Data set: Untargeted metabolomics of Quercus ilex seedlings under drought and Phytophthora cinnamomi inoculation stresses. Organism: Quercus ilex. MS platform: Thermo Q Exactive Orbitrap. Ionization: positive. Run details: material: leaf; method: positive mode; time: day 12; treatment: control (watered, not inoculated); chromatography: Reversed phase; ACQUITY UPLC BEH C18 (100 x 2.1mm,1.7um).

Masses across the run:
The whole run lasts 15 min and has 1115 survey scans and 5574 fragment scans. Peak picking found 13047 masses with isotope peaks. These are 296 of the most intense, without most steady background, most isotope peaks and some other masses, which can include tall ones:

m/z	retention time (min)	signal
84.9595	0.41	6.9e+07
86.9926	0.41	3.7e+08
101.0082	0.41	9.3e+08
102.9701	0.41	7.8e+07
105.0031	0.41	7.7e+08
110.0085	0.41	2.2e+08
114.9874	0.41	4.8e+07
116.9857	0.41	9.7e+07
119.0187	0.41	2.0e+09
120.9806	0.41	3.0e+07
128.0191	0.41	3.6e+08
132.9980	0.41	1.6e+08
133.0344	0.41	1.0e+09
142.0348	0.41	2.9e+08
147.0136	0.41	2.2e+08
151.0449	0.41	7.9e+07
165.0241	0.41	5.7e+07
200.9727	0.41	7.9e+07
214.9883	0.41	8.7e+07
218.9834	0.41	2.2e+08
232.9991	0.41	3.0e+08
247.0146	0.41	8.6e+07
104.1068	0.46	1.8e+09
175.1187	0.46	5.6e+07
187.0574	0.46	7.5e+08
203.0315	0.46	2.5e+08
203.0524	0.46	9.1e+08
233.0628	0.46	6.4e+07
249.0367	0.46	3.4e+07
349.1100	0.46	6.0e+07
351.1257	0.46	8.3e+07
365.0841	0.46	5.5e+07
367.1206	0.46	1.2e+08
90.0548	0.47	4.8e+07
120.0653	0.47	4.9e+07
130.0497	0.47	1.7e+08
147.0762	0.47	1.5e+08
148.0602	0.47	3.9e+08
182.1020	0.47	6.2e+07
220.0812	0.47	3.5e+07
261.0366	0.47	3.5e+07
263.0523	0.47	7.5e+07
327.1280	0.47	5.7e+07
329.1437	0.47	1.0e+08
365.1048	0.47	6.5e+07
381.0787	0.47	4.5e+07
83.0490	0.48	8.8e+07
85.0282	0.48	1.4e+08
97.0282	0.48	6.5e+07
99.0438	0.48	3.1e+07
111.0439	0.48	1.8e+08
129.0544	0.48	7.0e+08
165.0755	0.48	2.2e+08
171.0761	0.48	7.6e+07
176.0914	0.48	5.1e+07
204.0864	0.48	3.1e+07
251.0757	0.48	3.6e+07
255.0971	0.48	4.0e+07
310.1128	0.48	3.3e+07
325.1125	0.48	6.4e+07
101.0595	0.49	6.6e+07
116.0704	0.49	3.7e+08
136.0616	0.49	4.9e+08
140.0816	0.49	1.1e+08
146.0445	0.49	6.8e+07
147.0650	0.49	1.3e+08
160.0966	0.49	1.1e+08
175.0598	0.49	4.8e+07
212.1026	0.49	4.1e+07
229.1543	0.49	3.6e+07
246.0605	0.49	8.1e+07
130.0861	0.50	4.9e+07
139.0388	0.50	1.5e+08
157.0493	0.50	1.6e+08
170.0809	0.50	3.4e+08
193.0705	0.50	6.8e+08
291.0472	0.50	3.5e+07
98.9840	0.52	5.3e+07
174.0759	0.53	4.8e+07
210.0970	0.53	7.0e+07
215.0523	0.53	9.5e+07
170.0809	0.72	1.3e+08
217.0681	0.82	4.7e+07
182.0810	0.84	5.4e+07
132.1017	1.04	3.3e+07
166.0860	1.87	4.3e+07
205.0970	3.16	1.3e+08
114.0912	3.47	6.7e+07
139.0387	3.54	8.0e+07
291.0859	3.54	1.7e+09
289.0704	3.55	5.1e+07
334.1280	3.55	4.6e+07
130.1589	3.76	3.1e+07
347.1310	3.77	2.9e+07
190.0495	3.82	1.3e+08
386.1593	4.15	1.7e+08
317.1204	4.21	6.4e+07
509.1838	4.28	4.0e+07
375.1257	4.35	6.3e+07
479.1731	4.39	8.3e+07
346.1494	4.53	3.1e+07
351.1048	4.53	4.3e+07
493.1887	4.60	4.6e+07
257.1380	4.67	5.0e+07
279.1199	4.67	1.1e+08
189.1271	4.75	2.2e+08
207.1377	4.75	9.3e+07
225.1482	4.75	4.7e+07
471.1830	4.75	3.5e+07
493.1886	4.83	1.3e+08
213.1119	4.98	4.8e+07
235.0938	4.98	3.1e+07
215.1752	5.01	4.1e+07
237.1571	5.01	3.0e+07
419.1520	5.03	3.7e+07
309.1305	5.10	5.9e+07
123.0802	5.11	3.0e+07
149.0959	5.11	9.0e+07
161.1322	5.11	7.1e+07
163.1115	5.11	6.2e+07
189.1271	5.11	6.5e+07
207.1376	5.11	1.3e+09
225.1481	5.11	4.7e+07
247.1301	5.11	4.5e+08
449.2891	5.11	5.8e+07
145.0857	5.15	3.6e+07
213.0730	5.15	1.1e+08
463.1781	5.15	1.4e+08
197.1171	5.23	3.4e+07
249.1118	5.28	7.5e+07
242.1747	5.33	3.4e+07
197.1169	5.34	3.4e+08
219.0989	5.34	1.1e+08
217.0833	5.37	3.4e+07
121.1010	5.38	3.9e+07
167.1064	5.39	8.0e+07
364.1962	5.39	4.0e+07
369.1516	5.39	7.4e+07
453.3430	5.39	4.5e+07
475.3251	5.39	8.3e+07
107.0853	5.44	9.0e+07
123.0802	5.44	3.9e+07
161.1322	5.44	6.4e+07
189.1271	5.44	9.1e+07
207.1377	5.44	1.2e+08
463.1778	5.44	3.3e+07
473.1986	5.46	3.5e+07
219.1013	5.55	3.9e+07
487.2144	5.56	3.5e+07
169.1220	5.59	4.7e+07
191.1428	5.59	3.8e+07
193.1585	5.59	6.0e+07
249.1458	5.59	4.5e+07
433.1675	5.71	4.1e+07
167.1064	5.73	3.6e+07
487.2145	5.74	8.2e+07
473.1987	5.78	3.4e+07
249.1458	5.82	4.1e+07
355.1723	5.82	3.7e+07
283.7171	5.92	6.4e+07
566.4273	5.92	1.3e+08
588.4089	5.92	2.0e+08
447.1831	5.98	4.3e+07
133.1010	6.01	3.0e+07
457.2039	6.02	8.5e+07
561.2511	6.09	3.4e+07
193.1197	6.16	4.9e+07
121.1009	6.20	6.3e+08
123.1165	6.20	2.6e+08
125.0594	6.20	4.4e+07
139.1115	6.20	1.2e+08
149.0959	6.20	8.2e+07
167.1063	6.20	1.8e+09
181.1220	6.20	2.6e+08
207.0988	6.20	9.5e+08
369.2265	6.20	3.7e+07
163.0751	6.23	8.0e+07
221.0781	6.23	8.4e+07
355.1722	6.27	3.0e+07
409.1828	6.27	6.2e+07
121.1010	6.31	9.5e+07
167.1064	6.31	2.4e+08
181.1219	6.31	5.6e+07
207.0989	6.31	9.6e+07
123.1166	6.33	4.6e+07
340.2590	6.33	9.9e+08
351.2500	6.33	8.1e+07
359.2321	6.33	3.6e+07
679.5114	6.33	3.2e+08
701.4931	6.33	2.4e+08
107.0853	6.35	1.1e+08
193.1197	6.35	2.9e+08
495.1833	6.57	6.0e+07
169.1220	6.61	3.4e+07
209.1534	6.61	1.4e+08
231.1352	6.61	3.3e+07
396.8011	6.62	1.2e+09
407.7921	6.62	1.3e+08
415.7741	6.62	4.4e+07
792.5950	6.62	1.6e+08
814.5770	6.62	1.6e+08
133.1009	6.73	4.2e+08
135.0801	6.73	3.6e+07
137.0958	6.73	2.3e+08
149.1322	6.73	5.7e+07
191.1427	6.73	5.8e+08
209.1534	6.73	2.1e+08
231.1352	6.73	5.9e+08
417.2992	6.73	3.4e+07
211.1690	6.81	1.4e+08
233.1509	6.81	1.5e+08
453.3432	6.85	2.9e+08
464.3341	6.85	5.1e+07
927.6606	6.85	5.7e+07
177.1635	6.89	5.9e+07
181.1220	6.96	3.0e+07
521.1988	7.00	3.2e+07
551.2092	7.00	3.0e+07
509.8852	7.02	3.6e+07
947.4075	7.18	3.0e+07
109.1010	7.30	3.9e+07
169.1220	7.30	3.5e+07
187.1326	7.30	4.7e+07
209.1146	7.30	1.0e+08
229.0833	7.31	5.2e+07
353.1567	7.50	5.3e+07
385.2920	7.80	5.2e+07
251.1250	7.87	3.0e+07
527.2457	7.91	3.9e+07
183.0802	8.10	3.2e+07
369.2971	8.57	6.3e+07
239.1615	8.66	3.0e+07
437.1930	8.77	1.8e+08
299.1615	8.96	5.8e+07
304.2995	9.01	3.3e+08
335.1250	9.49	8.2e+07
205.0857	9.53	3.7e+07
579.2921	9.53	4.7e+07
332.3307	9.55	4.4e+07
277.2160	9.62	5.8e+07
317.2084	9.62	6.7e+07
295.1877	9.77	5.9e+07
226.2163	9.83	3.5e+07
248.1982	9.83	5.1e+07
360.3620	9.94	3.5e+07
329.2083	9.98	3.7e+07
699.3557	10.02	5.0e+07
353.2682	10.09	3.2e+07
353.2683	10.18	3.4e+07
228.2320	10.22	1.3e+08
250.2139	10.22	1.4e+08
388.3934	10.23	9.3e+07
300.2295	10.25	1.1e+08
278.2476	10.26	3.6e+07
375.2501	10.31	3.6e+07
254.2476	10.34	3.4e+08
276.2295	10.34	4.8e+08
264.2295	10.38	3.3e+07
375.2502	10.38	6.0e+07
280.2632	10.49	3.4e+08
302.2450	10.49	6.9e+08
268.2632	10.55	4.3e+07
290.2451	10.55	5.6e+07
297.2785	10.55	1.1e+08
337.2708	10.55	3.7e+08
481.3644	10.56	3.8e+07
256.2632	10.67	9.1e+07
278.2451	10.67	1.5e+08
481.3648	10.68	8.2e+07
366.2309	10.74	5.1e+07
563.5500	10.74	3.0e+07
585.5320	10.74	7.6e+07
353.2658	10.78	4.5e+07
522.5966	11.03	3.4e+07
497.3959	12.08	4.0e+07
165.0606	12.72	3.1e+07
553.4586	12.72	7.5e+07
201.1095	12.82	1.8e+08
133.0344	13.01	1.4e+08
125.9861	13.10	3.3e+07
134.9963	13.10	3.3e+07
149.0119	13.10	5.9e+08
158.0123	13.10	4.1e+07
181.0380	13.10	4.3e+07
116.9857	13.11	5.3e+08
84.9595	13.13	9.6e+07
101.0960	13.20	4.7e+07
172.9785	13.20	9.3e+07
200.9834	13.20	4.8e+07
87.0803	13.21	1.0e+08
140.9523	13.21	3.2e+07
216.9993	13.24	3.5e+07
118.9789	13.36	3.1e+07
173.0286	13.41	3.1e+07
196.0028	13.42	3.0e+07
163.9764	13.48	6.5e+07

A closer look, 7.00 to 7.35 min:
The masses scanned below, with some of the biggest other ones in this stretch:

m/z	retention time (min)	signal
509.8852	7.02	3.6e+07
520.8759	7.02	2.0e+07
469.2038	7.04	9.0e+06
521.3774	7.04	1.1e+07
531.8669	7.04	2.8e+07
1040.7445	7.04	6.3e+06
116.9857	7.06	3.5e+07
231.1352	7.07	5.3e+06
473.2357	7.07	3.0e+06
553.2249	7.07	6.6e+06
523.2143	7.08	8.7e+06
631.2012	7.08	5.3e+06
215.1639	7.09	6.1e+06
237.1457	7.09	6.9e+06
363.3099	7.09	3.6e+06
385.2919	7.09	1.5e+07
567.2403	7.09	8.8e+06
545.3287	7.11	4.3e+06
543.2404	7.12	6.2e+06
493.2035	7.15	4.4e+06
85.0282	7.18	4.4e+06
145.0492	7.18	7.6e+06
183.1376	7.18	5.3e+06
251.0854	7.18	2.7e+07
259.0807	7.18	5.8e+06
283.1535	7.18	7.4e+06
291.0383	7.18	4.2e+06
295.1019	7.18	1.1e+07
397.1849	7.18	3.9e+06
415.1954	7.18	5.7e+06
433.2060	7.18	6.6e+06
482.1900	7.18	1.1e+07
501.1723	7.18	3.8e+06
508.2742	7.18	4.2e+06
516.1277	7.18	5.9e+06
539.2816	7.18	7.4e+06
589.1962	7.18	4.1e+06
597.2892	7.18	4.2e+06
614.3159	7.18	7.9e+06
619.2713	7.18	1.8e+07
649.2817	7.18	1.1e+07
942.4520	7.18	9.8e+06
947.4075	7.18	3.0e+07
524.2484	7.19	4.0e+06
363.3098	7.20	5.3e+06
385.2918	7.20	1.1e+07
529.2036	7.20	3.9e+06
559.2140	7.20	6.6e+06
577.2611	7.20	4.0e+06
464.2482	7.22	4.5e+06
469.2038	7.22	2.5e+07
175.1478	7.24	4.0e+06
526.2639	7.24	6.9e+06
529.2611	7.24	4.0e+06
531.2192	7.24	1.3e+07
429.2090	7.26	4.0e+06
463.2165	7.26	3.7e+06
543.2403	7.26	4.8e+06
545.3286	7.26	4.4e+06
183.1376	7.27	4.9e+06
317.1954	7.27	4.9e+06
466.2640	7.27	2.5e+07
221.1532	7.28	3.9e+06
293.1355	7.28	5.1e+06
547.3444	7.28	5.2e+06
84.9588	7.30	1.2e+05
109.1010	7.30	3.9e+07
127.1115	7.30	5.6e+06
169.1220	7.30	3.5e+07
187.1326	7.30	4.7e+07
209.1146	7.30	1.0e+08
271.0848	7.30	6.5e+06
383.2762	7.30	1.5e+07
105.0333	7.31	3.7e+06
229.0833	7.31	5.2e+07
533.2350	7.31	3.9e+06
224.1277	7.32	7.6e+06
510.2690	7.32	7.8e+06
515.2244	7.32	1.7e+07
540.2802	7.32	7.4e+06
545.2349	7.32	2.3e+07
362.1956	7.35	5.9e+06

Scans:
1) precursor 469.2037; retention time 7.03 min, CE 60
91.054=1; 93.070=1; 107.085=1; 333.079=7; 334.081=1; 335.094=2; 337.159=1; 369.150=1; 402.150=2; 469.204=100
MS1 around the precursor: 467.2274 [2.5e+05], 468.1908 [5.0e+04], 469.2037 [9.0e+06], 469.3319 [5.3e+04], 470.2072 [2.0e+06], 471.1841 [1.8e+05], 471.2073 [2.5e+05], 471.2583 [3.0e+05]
C21H34NaO10+; most likely C21H34O10 as [M+Na]+. No structure assigned.
Ranked candidates for C21H34O10 [M+Na]+: 7% CC1(C)C2CC=C(COC3OC(COC4OC(CO)C(O)C4O)C(O)C(O)C3O)C1C2; 6% CC1(C)C2C=C(COC3OC(COC4OCC(O)(CO)C4O)C(O)C(O)C3O)CC1C2; 3% CC1(C)C2CC=C(COC3OC(COC4OCC(O)C(O)C4O)C(O)C(O)C3O)C1C2; 84% something else
Fragment ions: 469.204: C21H34NaO10+ (precursor); 335.094: C11H20NaO10+; 333.079: C11H18NaO10+; 107.085: C8H11+; 93.070: C7H9+; 91.054: C7H7+

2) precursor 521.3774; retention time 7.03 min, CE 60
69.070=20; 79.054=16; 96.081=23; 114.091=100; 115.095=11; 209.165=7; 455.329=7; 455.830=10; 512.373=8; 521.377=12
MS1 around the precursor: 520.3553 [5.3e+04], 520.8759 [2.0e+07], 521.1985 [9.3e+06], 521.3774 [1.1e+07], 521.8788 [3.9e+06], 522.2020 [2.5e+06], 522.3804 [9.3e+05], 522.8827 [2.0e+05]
Fragments with one fitting formula: 114.091 C6H12NO+, 96.081 C6H10N+, 79.054 C6H7+, 69.070 C5H9+. Formula: undetermined. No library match.

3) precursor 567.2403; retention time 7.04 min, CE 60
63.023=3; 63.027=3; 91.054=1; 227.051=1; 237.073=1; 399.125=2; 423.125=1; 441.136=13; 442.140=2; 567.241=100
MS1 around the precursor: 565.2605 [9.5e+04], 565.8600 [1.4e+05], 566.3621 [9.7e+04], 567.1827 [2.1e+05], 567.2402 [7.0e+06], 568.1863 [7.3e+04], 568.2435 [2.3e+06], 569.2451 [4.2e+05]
C26H40NaO12+; most likely C26H40O12 as [M+Na]+. No structure assigned.
Fragment ions: 567.241: C26H40NaO12+ (precursor); 441.136: C18H26NaO11+; 423.125: C18H24NaO10+; 399.125: C16H24NaO10+; 237.073: C10H14NaO5+; 91.054: C7H7+; 63.023: C5H3+

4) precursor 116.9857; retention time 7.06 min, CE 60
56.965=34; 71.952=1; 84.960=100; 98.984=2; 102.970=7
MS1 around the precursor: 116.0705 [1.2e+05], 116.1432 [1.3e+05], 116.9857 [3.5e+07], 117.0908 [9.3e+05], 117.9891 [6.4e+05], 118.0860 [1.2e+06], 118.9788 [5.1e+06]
Likely inorganic or metal-containing ion.

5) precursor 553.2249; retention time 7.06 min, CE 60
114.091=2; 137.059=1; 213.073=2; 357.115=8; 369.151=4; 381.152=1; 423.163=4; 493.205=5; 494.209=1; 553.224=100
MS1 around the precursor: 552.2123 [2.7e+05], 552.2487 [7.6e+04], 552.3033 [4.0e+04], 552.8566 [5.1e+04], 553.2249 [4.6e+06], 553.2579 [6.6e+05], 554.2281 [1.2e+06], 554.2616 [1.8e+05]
Mass differences fit C2H4O2 to 493.205. Fragments with one fitting formula: 137.059 C8H9O2+, 114.091 C6H12NO+. Formula: undetermined. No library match.

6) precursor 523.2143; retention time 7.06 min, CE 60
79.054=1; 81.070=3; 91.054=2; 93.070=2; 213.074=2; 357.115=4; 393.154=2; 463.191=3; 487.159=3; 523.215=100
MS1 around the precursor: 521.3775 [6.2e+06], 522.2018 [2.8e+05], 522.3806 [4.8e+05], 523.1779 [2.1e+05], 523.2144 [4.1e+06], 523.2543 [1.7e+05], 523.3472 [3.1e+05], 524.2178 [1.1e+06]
C24H36NaO11+; most likely C24H36O11 as [M+Na]+. No structure assigned.
Fragment ions: 523.215: C24H36NaO11+ (precursor); 393.154: C20H25O8+; 357.115: C14H22NaO9+; 213.074: C8H14NaO5+; 93.070: C7H9+; 91.054: C7H7+; 81.070: C6H9+; 79.054: C6H7+

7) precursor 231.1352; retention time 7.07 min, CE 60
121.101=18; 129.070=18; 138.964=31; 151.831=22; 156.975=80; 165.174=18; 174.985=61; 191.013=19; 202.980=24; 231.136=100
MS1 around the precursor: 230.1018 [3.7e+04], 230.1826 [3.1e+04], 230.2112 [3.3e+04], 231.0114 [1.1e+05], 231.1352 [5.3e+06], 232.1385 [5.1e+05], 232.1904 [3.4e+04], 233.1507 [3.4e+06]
Likely inorganic or metal-containing ion. A better scan would help confirm this.

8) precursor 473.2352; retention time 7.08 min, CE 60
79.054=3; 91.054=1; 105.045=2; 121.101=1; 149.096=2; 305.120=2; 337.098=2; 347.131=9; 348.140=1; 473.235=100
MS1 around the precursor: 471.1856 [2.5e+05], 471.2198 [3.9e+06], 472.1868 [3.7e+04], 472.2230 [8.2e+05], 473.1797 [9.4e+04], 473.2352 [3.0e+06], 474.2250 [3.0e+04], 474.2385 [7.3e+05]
Best ion formula, uncertain: C21H38NaO10+. Another ion of the same compound would help confirm this.
Fragment ions: 473.235: C21H38NaO10+ (precursor); 348.140: C15H24O9+•; 347.131: C13H24NaO9+; 305.120: C11H22NaO8+; 149.096: C10H13O+; 121.101: C9H13+; 91.054: C7H7+; 79.054: C6H7+

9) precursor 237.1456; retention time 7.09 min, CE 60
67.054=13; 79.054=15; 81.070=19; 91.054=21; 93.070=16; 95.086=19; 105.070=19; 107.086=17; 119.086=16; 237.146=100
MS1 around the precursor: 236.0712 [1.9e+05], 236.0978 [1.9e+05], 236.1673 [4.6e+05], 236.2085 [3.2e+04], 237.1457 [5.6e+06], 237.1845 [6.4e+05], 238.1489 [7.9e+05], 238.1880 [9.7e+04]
A weak lead: FA 12:1;O, C12H22O3, [M+Na]+. Another ion of the same compound would help confirm this.
Fragment ions: 237.146: C12H22NaO3+ (precursor); 119.086: C9H11+; 107.086: C8H11+; 105.070: C8H9+; 95.086: C7H11+; 93.070: C7H9+; 91.054: C7H7+; 81.070: C6H9+; 79.054: C6H7+; 67.054: C5H7+

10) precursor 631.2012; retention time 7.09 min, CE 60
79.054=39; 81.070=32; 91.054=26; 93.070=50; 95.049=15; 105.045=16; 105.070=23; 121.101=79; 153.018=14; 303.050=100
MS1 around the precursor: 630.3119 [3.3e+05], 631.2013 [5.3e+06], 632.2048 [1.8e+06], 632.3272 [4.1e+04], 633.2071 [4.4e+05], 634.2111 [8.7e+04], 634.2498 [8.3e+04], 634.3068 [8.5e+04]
Tentatively Cypellogin A, CC(C)(O)C1CC=C(C(=O)OCC2OC(Oc3c(-c4ccc(O)c(O)c4)oc4cc(O)cc(O)c4c3=O)C(O)C(O)C2O)CC1 or a related isomer (C31H34O14, [M+H]+). Class: Flavonoids.
Ranked candidates for C31H34O14 [M+H]+: 14% Cypellogin A, CC(C)(O)C1CC=C(C(=O)OCC2OC(Oc3c(-c4ccc(O)c(O)c4)oc4cc(O)cc(O)c4c3=O)C(O)C(O)C2O)CC1; 5% C=CC(C)(O)CCC=C(C)C(=O)OCC1OC(Oc2c(-c3ccc(O)c(O)c3)oc3cc(O)cc(O)c3c2=O)C(O)C(O)C1O (in silico); 81% something else
Fragment ions: 303.050: C15H11O7+; 153.018: C7H5O4+; 121.101: C9H13+; 105.070: C8H9+; 95.049: C6H7O+; 93.070: C7H9+; 91.054: C7H7+; 81.070: C6H9+; 79.054: C6H7+

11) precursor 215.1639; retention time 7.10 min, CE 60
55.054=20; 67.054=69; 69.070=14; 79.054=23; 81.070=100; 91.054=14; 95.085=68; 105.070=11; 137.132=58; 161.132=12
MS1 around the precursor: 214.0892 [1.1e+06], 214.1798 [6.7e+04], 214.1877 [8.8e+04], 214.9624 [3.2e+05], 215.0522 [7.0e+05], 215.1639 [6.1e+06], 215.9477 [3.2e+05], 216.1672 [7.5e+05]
Comes out with scan 9, and together they fit one molecule, C12H22O3, as [M+Na]+ there and [M+H]+ here. The ion is then C12H23O3+.
Fragment ions: 161.132: C12H17+ loss of 3 H2O; 137.132: C10H17+ loss of C2H6O3; 105.070: C8H9+; 95.085: C7H11+; 91.054: C7H7+; 81.070: C6H9+; 79.054: C6H7+; 69.070: C5H9+; 67.054: C5H7+; 55.054: C4H7+

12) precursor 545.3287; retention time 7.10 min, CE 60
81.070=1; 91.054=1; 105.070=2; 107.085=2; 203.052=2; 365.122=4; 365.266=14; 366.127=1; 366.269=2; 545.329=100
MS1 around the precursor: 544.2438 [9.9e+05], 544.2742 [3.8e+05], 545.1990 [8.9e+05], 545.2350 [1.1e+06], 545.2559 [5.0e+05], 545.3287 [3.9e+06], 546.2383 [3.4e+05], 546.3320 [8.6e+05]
Best ion formula, uncertain: C26H50NaO10+. A better scan would help confirm this.
Fragment ions: 545.329: C26H50NaO10+ (precursor); 365.266: C20H38NaO4+; 203.052: C6H12NaO6+; 107.085: C8H11+; 105.070: C8H9+; 91.054: C7H7+; 81.070: C6H9+

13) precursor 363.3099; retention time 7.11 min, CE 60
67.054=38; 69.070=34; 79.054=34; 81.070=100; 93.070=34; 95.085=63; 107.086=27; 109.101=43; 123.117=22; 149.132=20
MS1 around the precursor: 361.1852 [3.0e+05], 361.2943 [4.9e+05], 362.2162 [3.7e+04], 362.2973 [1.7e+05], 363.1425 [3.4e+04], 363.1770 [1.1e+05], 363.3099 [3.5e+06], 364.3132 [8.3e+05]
C20H43O5+; most likely C20H42O5 as [M+H]+. No structure assigned.
Fragment ions: 149.132: C11H17+; 123.117: C9H15+; 109.101: C8H13+; 107.086: C8H11+; 95.085: C7H11+; 93.070: C7H9+; 81.070: C6H9+; 79.054: C6H7+; 69.070: C5H9+; 67.054: C5H7+

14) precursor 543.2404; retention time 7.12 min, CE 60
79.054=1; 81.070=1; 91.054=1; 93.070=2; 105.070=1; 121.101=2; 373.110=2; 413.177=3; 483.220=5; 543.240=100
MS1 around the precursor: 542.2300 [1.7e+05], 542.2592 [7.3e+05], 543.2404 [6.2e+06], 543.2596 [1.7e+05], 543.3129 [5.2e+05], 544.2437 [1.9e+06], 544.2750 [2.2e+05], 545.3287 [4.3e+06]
C24H40NaO12+; most likely C24H40O12 as [M+Na]+. No structure assigned. A better scan would help confirm this.
Fragment ions: 543.240: C24H40NaO12+ (precursor); 483.220: C22H36NaO10+ loss of C2H4O2; 413.177: C18H30NaO9+; 373.110: C14H22NaO10+; 121.101: C9H13+; 105.070: C8H9+; 93.070: C7H9+; 91.054: C7H7+; 81.070: C6H9+; 79.054: C6H7+

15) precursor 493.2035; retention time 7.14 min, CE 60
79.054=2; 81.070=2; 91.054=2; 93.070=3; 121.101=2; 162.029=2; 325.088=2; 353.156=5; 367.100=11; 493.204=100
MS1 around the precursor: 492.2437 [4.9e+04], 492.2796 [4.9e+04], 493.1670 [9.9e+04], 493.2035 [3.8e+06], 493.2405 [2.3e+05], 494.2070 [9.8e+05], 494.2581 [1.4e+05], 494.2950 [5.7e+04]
Best ion formula, uncertain: C23H34NaO10+.
Fragment ions: 493.204: C23H34NaO10+ (precursor); 367.100: C15H20NaO9+; 353.156: C16H26NaO7+; 325.088: C13H18NaO8+; 162.029: C7H7NaO3+•; 121.101: C9H13+; 93.070: C7H9+; 91.054: C7H7+; 81.070: C6H9+; 79.054: C6H7+

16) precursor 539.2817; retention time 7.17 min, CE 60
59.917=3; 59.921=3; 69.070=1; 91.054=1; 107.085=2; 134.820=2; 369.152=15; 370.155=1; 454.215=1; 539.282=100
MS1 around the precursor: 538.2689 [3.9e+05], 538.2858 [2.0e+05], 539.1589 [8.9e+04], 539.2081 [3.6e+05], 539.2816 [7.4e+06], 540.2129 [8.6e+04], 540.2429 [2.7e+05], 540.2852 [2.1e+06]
Fragments with one fitting formula: 107.085 C8H11+, 91.054 C7H7+, 69.070 C5H9+. Formula: undetermined. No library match.

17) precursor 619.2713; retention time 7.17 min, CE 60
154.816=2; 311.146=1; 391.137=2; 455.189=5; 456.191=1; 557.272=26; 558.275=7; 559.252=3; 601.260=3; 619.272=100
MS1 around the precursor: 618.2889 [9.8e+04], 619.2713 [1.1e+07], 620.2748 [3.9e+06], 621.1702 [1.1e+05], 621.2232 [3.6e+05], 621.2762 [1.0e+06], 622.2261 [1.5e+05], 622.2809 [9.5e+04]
C30H44NaO12+; most likely C30H44O12 as [M+Na]+. No structure assigned.
Fragment ions: 619.272: C30H44NaO12+ (precursor); 601.260: C30H42NaO11+ loss of H2O; 557.272: C29H42NaO9+ loss of CH2O3; 455.189: C20H32NaO10+; 391.137: C18H24NaO8+; 311.146: C14H24NaO6+

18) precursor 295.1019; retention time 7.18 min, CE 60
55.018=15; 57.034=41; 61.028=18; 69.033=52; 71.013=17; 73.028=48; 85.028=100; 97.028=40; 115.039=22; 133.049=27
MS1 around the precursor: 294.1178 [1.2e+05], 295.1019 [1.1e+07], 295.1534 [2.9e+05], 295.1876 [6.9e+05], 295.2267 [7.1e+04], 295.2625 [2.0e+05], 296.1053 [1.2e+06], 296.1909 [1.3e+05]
Ion formula C11H19O9+; adduct and structure open.
Ranked candidates for C11H20O10 [M+H-H2O]+: 15% Vicianose, OC1COC(OCC2OC(O)C(O)C(O)C2O)C(O)C1O; 3% O=CC(O)C(O)C(O)COC1OC(CO)C(O)C(O)C1O; 82% something else
Fragment ions: 133.049: C5H9O4+; 115.039: C5H7O3+; 97.028: C5H5O2+; 85.028: C4H5O2+; 73.028: C3H5O2+; 71.013: C3H3O2+; 69.033: C4H5O+; 61.028: C2H5O2+; 57.034: C3H5O+; 55.018: C3H3O+

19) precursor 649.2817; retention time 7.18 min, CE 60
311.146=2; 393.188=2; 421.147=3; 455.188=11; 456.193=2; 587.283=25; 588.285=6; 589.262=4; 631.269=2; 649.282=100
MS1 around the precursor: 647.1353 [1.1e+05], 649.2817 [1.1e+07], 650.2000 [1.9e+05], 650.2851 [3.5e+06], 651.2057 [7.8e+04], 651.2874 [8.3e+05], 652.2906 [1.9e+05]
C31H46NaO13+; most likely C31H46O13 as [M+Na]+. No structure assigned.
Fragment ions: 649.282: C31H46NaO13+ (precursor); 589.262: C29H42NaO11+ loss of C2H4O2; 587.283: C30H44NaO10+ loss of CH2O3; 455.188: C20H32NaO10+; 421.147: C19H26NaO9+; 393.188: C19H30NaO7+; 311.146: C14H24NaO6+

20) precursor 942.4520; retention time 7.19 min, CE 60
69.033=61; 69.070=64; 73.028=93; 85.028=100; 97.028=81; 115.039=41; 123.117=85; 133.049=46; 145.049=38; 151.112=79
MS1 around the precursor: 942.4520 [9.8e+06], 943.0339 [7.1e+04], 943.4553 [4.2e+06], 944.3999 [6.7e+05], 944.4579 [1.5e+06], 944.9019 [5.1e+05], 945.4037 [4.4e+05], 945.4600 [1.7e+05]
Fragments with one fitting formula: 151.112 C10H15O+, 145.049 C6H9O4+, 133.049 C5H9O4+, 123.117 C9H15+, 115.039 C5H7O3+, 97.028 C5H5O2+, 85.028 C4H5O2+, 73.028 C3H5O2+, 69.070 C5H9+, 69.033 C4H5O+. Formula: undetermined. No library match.

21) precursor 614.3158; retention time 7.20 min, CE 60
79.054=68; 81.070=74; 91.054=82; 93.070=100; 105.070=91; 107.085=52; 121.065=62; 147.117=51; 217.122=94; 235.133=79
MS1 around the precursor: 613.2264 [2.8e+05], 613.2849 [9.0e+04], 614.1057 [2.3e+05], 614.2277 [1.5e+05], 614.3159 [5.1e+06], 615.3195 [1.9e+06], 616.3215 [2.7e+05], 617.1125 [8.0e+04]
Elutes with scan 17, and the two masses fit one molecule, C30H44O12, as [M+Na]+ there and [M+NH4]+ here. The ion is then C30H48NO12+.
Fragment ions: 235.133: C14H19O3+; 217.122: C14H17O2+; 147.117: C11H15+; 121.065: C8H9O+; 107.085: C8H11+; 105.070: C8H9+; 93.070: C7H9+; 91.054: C7H7+; 81.070: C6H9+; 79.054: C6H7+

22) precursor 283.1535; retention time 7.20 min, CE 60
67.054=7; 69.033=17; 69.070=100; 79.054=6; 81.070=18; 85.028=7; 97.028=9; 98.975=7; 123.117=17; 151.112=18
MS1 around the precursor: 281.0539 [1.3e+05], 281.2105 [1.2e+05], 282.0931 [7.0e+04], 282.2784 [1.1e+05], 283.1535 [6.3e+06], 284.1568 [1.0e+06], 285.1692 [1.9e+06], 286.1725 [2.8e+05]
Ion formula C15H23O5+; adduct and structure open.
Fragment ions: 151.112: C10H15O+; 123.117: C9H15+; 97.028: C5H5O2+; 85.028: C4H5O2+; 81.070: C6H9+; 79.054: C6H7+; 69.070: C5H9+; 69.033: C4H5O+; 67.054: C5H7+

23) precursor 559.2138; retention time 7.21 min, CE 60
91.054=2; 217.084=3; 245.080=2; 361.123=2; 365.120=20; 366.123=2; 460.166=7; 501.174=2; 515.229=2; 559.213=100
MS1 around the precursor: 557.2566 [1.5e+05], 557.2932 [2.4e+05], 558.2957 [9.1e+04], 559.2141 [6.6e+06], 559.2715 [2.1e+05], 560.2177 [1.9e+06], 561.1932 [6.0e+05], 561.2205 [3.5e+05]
Best ion formula, uncertain: C27H36NaO11+. Another ion of the same compound would help confirm this.
Fragment ions: 559.213: C27H36NaO11+ (precursor); 365.120: C16H22NaO8+; 245.080: C14H13O4+; 217.084: C11H14NaO3+; 91.054: C7H7+

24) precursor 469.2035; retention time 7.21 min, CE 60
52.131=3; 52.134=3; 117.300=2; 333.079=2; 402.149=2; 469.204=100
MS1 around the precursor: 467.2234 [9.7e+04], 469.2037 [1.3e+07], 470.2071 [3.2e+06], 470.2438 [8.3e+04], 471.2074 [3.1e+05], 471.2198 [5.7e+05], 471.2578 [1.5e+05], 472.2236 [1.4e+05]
Best ion formula, uncertain: C21H34NaO10+.

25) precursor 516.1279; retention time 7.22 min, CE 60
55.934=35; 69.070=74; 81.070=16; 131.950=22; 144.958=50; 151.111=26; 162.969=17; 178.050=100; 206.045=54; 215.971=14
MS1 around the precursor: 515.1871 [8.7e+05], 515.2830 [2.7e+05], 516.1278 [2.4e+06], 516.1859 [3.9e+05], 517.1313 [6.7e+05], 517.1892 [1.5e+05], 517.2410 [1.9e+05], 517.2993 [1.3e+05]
Probably not a sample metabolite as such: iron adduct ion, FeC18H35NO10Cl+.

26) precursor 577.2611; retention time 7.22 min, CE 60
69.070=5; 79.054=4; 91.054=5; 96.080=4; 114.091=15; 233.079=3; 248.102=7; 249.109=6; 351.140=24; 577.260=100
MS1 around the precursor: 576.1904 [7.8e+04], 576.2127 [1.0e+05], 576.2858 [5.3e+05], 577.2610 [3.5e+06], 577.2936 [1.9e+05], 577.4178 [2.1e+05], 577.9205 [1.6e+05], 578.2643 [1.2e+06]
Fragments with one fitting formula: 114.091 C6H12NO+, 96.080 C6H10N+, 91.054 C7H7+, 79.054 C6H7+, 69.070 C5H9+. Commonly read as 91.054 (benzyl or tropylium), though other structures fit. Formula: undetermined. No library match.

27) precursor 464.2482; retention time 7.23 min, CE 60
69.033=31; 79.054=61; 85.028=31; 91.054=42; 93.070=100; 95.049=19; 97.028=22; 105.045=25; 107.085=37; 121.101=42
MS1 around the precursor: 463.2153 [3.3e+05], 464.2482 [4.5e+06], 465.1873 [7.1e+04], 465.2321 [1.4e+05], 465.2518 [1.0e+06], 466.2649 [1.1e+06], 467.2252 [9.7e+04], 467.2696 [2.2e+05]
C21H38NO10+; most likely C21H34O10 as [M+NH4]+. No structure assigned.
Fragment ions: 121.101: C9H13+; 107.085: C8H11+; 97.028: C5H5O2+; 95.049: C6H7O+; 93.070: C7H9+; 91.054: C7H7+; 85.028: C4H5O2+; 79.054: C6H7+; 69.033: C4H5O+

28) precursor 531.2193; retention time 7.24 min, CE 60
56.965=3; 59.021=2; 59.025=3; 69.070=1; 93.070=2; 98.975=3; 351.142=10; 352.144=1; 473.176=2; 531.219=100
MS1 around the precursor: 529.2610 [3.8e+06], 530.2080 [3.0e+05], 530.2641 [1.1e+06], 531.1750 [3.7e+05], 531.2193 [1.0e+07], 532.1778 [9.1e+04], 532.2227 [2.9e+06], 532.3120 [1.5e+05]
Fragments with one fitting formula: 93.070 C7H9+, 69.070 C5H9+. Formula: undetermined. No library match.

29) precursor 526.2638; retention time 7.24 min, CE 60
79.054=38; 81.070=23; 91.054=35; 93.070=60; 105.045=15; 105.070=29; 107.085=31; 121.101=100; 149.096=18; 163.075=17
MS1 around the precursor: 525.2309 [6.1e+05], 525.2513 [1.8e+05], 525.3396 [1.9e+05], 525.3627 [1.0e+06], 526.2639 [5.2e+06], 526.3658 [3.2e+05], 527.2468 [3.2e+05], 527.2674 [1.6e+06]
Best ion formula, uncertain: C26H40NO10+.
Fragment ions: 163.075: C10H11O2+; 149.096: C10H13O+; 121.101: C9H13+; 107.085: C8H11+; 105.070: C8H9+; 93.070: C7H9+; 91.054: C7H7+; 81.070: C6H9+; 79.054: C6H7+

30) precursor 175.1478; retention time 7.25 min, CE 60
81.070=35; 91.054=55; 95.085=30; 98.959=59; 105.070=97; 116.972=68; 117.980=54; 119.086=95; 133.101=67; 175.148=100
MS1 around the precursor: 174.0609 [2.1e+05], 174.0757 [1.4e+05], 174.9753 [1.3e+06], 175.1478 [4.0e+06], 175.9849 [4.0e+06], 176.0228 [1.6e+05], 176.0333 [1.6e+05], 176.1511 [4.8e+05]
Best ion formula, uncertain: C13H19+.
Fragment ions: 175.148: C13H19+ (precursor); 133.101: C10H13+ loss of C3H6; 119.086: C9H11+ loss of C4H8; 105.070: C8H9+ loss of C5H10; 95.085: C7H11+ loss of C6H8; 91.054: C7H7+ loss of C6H12; 81.070: C6H9+ loss of C7H10

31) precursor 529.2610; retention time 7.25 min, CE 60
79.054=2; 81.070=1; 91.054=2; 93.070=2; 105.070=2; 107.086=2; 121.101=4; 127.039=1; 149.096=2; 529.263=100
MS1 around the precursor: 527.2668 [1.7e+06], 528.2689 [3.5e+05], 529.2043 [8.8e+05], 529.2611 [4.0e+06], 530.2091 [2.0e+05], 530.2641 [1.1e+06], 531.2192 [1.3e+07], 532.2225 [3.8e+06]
Fragments with one fitting formula: 149.096 C10H13O+, 127.039 C6H7O3+, 121.101 C9H13+, 107.086 C8H11+, 105.070 C8H9+, 93.070 C7H9+, 91.054 C7H7+, 81.070 C6H9+, 79.054 C6H7+. Commonly read as 91.054 (benzyl or tropylium), though other structures fit. Formula: undetermined. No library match.

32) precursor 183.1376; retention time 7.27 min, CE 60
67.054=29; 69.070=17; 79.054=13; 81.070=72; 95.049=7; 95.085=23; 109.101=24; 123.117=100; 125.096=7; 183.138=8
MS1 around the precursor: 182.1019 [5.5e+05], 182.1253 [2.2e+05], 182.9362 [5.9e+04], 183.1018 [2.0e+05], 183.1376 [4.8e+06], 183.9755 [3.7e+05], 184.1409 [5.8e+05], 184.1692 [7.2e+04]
Ion formula C11H19O2+; adduct and structure open.
Ranked candidates: 11% 6-(3-hexenyl)tetrahydro-2H-pyran-2-one, CCC=CCCC1CCCC(=O)O1 as [M+H]+; 8% CC(O)CCCCCC1CCC(=O)O1 as [M+H-H2O]+ (in silico); 3% 4-Hydroxy-4-methyl-7-decenoic acid gamma-lactone, CCC=CCCC1(C)CCC(=O)O1 as [M+H]+; 78% something else
Fragment ions: 183.138: C11H19O2+ (precursor); 125.096: C8H13O+ loss of C3H6O; 123.117: C9H15+ loss of C2H4O2; 109.101: C8H13+ loss of C3H6O2; 95.085: C7H11+ loss of C4H8O2; 95.049: C6H7O+ loss of C5H12O; 81.070: C6H9+; 79.054: C6H7+; 69.070: C5H9+; 67.054: C5H7+

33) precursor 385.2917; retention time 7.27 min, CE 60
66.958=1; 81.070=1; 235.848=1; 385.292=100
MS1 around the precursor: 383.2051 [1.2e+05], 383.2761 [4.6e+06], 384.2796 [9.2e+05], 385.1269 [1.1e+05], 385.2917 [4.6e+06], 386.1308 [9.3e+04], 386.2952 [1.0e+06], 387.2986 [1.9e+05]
Ion formula C20H42NaO5+; adduct and structure open. Another ion of the same compound would help confirm this.

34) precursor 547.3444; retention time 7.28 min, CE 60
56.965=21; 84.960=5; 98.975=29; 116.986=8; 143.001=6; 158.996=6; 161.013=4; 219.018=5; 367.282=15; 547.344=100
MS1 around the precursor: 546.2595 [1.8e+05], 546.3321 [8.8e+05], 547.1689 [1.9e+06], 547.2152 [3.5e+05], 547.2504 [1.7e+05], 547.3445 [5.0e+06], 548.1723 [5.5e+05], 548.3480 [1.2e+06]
Mass differences fit C6H12O6 to 367.282. Formula: undetermined. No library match.

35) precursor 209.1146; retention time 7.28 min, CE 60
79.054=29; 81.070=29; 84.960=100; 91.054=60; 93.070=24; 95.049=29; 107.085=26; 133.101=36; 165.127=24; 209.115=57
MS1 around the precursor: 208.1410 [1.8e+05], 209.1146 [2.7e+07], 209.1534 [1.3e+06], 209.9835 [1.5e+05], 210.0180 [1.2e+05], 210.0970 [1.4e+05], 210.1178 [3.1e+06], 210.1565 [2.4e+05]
C10H18NaO3+; most likely C10H18O3 as [M+Na]+. No structure assigned.
Ranked candidates for C10H18O3 [M+Na]+: 25% Epomediol, CC1(C)OC2(C)C(O)CC1CC2O; 75% something else
Fragment ions: 209.115: C10H18NaO3+ (precursor); 133.101: C10H13+; 107.085: C8H11+; 95.049: C6H7O+; 93.070: C7H9+; 91.054: C7H7+; 81.070: C6H9+; 79.054: C6H7+

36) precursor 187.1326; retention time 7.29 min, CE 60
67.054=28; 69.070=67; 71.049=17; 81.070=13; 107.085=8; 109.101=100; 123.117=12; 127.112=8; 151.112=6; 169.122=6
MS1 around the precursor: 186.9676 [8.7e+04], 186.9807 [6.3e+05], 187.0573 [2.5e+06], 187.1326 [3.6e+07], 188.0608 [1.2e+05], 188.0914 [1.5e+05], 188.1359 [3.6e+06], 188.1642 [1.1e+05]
Appears at about the same time as scan 35, and together they fit one molecule, C10H18O3, as [M+Na]+ there and [M+H]+ here. So this ion is probably C10H19O3+.
Fragment ions: 169.122: C10H17O2+ loss of H2O; 151.112: C10H15O+ loss of 2 H2O; 127.112: C8H15O+ loss of C2H4O2; 123.117: C9H15+ loss of CH2O2 + H2O; 109.101: C8H13+ loss of C2H6O3; 107.085: C8H11+; 81.070: C6H9+; 71.049: C4H7O+; 69.070: C5H9+; 67.054: C5H7+

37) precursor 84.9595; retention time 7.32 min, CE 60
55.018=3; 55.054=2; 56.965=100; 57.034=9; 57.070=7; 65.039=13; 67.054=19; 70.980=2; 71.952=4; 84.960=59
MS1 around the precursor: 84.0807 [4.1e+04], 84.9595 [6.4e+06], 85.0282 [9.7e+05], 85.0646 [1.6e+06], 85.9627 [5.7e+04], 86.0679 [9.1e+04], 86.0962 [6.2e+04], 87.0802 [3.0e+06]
Likely inorganic or metal-containing ion.

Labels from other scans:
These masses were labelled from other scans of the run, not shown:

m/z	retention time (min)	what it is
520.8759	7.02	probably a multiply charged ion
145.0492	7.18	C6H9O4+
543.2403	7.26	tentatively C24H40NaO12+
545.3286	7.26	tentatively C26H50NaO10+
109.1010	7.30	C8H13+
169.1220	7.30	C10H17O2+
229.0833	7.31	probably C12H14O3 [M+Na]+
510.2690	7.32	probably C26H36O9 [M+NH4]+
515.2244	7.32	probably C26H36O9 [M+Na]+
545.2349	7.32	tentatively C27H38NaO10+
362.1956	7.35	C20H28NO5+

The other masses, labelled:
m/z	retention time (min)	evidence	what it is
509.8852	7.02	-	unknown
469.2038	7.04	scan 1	probably C21H34O10 [M+Na]+
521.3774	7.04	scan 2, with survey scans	probably an isotope peak of 520.8759
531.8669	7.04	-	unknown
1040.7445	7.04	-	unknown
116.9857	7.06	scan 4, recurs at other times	probably an inorganic or metal-containing ion (perhaps background, or a peak's tail)
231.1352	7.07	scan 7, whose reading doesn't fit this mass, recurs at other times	unknown (perhaps background, or a peak's tail)
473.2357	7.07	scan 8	tentatively C21H38NaO10+
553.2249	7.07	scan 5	unknown
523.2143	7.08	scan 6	probably C24H36O11 [M+Na]+
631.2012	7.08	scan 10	tentatively Cypellogin A or an isomer, C31H34O14 [M+H]+
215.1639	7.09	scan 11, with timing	probably [M+H]+ of the molecule that gives 237.1457 (tentatively FA 12:1;O)
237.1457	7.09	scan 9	tentatively FA 12:1;O, C12H22O3 [M+Na]+
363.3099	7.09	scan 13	probably C20H42O5 [M+H]+
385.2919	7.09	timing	probably [M+Na]+ of the molecule that gives 363.3099 (C20H42O5)
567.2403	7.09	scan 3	probably C26H40O12 [M+Na]+
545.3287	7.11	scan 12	tentatively C26H50NaO10+
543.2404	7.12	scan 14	probably C24H40O12 [M+Na]+
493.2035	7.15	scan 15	tentatively C23H34NaO10+
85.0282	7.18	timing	probably an in-source fragment of the molecule that gives 295.1019 (C11H19O9+)
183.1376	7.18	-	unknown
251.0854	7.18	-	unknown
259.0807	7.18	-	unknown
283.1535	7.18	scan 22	C15H23O5+
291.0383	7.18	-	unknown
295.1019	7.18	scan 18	C11H19O9+
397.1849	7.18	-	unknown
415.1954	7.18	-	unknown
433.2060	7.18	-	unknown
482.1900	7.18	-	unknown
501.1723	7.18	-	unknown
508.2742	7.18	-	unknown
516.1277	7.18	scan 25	probably an iron adduct ion
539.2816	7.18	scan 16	unknown
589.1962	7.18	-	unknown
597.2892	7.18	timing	probably [M+H]+ of the molecule that gives 619.2713 (C30H44O12)
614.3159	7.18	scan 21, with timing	probably [M+NH4]+ of the molecule that gives 619.2713 (C30H44O12)
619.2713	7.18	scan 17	probably C30H44O12 [M+Na]+
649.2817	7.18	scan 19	probably C31H46O13 [M+Na]+
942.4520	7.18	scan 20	unknown
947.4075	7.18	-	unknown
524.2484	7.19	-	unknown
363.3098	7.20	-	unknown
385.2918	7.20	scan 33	probably C20H42NaO5+
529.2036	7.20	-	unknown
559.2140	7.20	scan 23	tentatively C27H36NaO11+
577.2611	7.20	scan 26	unknown
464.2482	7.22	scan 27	probably C21H34O10 [M+NH4]+
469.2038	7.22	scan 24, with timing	probably [M+Na]+ of the molecule that gives 464.2482 (C21H34O10)
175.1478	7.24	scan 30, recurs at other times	tentatively C13H19+ (perhaps background, or a peak's tail)
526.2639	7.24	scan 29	tentatively C26H40NO10+
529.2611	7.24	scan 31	unknown
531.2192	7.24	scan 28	unknown
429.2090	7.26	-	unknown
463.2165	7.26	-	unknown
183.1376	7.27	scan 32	C11H19O2+
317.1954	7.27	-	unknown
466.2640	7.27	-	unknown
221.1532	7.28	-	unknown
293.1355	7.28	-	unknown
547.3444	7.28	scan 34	unknown
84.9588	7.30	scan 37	probably an inorganic or metal-containing ion
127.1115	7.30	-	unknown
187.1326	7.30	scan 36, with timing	probably [M+H]+ of the molecule that gives 209.1146 (C10H18O3)
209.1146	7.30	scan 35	probably C10H18O3 [M+Na]+
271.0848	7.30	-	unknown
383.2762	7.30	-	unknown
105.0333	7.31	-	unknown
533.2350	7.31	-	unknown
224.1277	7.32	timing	probably [M+NH4]+ of the molecule that gives 229.0833 (C12H14O3)
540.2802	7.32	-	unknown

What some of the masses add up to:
- At 7.09 min, 2 masses probably come from one molecule, tentatively FA 12:1;O (C12H22O3): 237.1457 [M+Na]+ and 215.1639 [M+H]+.
- At 7.09 min, 2 masses probably come from one molecule, C20H42O5: 363.3099 [M+H]+ and 385.2919 [M+Na]+.
- At 7.18 min, 3 masses probably come from one molecule, C30H44O12: 619.2713 [M+Na]+, 597.2892 [M+H]+ and 614.3159 [M+NH4]+.
- At 7.22 min, 2 masses probably come from one molecule, C21H34O10: 464.2482 [M+NH4]+ and 469.2038 [M+Na]+.
- At 7.30 min, 2 masses probably come from one molecule, C10H18O3: 209.1146 [M+Na]+ and 187.1326 [M+H]+.
- At 7.31 min, 2 masses probably come from one molecule, C12H14O3: 229.0833 [M+Na]+ and 224.1277 [M+NH4]+.